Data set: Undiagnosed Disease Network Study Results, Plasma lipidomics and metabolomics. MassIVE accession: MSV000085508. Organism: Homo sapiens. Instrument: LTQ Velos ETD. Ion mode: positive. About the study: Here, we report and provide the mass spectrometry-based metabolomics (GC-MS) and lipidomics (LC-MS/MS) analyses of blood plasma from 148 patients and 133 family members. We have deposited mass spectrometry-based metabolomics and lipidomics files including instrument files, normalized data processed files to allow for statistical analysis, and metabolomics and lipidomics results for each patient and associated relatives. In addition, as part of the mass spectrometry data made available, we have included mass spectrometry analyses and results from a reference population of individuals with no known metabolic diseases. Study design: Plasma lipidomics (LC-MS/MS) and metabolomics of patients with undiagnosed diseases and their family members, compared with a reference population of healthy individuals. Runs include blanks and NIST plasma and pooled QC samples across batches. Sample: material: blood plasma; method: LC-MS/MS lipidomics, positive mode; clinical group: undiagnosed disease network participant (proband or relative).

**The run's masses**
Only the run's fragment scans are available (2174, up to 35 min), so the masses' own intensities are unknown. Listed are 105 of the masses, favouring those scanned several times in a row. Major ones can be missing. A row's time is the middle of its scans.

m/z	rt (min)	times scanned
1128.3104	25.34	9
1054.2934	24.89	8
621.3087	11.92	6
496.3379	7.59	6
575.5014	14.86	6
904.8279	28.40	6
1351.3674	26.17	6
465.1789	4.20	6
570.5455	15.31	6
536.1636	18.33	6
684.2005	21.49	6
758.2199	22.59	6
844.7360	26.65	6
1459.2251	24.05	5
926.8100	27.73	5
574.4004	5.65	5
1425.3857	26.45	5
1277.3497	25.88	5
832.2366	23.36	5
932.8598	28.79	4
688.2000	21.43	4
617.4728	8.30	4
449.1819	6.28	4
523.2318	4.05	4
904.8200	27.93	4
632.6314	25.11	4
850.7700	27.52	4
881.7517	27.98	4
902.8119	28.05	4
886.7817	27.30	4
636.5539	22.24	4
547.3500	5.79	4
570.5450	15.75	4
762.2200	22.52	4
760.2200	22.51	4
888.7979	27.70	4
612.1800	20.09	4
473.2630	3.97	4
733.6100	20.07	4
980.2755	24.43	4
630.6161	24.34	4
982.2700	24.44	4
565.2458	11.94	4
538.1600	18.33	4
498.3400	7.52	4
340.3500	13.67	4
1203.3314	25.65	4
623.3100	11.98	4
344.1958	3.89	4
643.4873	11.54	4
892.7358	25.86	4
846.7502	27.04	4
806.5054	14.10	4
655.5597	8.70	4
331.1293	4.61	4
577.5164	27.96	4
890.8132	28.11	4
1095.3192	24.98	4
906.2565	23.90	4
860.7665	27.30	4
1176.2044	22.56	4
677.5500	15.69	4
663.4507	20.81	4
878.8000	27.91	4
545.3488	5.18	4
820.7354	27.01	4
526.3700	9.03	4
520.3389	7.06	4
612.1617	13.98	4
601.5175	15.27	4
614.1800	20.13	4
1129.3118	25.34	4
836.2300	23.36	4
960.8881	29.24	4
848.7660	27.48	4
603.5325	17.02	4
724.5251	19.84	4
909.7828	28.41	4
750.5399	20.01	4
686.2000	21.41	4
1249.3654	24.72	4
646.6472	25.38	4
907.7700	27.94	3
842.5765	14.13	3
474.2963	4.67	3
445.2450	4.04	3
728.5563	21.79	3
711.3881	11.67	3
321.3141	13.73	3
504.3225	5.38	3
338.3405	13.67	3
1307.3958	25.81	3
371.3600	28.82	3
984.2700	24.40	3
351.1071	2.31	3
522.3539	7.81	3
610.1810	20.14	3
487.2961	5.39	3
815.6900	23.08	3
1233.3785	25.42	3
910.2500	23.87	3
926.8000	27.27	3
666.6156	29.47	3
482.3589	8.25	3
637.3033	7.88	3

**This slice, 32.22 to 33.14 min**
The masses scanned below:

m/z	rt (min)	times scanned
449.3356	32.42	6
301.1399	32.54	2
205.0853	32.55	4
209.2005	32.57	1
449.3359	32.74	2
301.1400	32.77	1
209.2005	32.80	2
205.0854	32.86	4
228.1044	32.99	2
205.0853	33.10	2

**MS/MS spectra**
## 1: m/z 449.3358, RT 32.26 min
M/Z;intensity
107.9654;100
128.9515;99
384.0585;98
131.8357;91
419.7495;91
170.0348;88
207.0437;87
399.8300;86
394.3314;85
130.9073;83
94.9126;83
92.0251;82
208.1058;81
Best ion formula, uncertain: C26H45N2O4+. This scan alone may not settle the call.

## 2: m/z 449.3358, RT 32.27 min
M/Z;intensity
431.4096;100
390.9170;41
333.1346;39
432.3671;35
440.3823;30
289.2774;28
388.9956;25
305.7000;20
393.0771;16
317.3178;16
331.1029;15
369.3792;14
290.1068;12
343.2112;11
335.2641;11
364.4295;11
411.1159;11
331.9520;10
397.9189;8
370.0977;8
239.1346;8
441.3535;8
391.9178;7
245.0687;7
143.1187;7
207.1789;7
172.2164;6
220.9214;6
Best ion formula, uncertain: C26H45N2O4+. This scan alone may not settle the call. Some main peaks are unassigned, so the spectrum may be mixed.

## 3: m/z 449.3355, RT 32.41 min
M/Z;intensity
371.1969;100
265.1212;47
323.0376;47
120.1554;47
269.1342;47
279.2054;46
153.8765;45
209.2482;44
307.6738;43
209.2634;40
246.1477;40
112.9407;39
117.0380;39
Best ion formula, uncertain: C26H45N2O4+. This scan alone may not settle the call.

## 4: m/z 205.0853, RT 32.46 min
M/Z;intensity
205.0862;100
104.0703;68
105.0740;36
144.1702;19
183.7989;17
The ion is C12H13O3+. This scan alone may not settle the call.

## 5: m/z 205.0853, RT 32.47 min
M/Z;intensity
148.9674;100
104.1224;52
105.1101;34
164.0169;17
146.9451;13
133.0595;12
Best ion formula, uncertain: C12H13O3+. This scan alone may not settle the call. Some main peaks are unassigned, so the spectrum may be mixed.

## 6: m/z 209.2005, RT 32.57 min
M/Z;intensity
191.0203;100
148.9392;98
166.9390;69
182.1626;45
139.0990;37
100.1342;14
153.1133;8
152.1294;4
Likely siloxane background ion. This scan alone may not settle the call. Estimated probability 0.85.

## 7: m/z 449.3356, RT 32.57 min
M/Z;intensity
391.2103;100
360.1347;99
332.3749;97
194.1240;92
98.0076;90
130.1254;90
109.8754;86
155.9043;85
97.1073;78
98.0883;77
Best ion formula, uncertain: C26H45N2O4+. This scan alone may not settle the call.

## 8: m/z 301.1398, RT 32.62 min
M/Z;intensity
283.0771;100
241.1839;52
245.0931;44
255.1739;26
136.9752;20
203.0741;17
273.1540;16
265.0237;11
Best ion formula, uncertain: C16H22NaO4+. This scan alone may not settle the call.

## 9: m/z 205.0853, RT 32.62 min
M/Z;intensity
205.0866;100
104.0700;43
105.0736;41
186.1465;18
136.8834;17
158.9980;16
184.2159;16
The ion is C12H13O3+. This scan alone may not settle the call.

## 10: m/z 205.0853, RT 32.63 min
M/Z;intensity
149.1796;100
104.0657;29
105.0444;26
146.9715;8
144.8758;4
The ion is C12H13O3+. This scan alone may not settle the call. Some main peaks are unassigned, so the spectrum may be mixed.

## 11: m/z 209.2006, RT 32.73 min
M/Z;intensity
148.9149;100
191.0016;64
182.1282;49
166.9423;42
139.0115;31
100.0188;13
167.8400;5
Likely siloxane background ion. This scan alone may not settle the call. Estimated probability 0.93.

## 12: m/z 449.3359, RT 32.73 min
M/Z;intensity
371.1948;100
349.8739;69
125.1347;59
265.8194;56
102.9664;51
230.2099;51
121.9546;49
Best ion formula, uncertain: C26H45N2O4+. This scan alone may not settle the call.

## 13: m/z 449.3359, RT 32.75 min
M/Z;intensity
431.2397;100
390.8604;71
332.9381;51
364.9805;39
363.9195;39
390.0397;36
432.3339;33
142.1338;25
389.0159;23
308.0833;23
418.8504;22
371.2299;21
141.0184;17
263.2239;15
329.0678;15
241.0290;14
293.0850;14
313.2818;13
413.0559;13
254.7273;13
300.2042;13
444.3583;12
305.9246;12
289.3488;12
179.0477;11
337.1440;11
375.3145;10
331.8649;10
Best ion formula, uncertain: C26H45N2O4+. This scan alone may not settle the call. Some main peaks are unassigned, so the spectrum may be mixed.

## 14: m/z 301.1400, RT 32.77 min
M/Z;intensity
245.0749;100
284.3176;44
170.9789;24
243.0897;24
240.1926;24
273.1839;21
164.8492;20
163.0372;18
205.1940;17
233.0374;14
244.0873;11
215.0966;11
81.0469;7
Best ion formula, uncertain: C16H22NaO4+. This scan alone may not settle the call.

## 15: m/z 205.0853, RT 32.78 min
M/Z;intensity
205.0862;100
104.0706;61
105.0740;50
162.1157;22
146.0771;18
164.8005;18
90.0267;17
The ion is C12H13O3+. This scan alone may not settle the call.

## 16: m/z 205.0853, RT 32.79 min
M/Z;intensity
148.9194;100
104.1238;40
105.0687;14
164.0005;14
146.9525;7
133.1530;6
The ion is C12H13O3+. This scan alone may not settle the call. Some main peaks are unassigned, so the spectrum may be mixed.

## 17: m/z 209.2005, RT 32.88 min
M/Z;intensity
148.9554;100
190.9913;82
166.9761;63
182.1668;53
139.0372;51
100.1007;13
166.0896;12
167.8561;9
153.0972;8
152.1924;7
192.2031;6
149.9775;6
Likely siloxane background ion. This scan alone may not settle the call. Estimated probability 0.85.

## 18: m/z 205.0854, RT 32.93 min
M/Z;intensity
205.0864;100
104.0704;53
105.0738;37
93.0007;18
Best ion formula, uncertain: C12H13O3+. This scan alone may not settle the call.

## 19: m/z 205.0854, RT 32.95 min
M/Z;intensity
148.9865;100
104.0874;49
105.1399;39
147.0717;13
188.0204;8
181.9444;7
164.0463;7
Best ion formula, uncertain: C12H13O3+. This scan alone may not settle the call. Some main peaks are unassigned, so the spectrum may be mixed.

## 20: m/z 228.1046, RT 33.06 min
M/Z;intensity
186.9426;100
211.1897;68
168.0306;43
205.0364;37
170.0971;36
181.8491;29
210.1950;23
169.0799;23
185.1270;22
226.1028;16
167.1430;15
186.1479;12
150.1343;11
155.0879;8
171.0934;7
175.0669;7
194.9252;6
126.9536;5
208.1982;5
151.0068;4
Best ion formula, uncertain: C11H18NO2S+. This scan alone may not settle the call. Some main peaks are unassigned, so the spectrum may be mixed.

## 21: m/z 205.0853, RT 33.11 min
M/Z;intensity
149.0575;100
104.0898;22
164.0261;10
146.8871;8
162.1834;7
The ion is C12H13O3+. This scan alone may not settle the call. Some main peaks are unassigned, so the spectrum may be mixed.

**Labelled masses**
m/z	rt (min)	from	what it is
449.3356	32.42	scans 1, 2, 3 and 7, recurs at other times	tentatively C26H45N2O4+ (perhaps background, or a peak's tail)
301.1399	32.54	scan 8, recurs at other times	tentatively C16H22NaO4+ (perhaps background, or a peak's tail)
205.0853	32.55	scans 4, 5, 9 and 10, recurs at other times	probably C12H13O3+ (perhaps background, or a peak's tail)
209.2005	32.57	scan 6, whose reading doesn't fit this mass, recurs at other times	not assigned (perhaps background, or a peak's tail)
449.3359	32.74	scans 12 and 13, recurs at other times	tentatively C26H45N2O4+ (perhaps background, or a peak's tail)
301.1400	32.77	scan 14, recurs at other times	tentatively C16H22NaO4+ (perhaps background, or a peak's tail)
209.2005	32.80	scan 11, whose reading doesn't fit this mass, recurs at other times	not assigned (perhaps background, or a peak's tail)
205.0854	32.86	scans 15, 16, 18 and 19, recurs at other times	probably C12H13O3+ (perhaps background, or a peak's tail)
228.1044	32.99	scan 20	tentatively C11H18NO2S+ (the spectrum may be mixed)
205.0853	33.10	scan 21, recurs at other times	probably C12H13O3+ (the spectrum may be mixed) (perhaps background, or a peak's tail)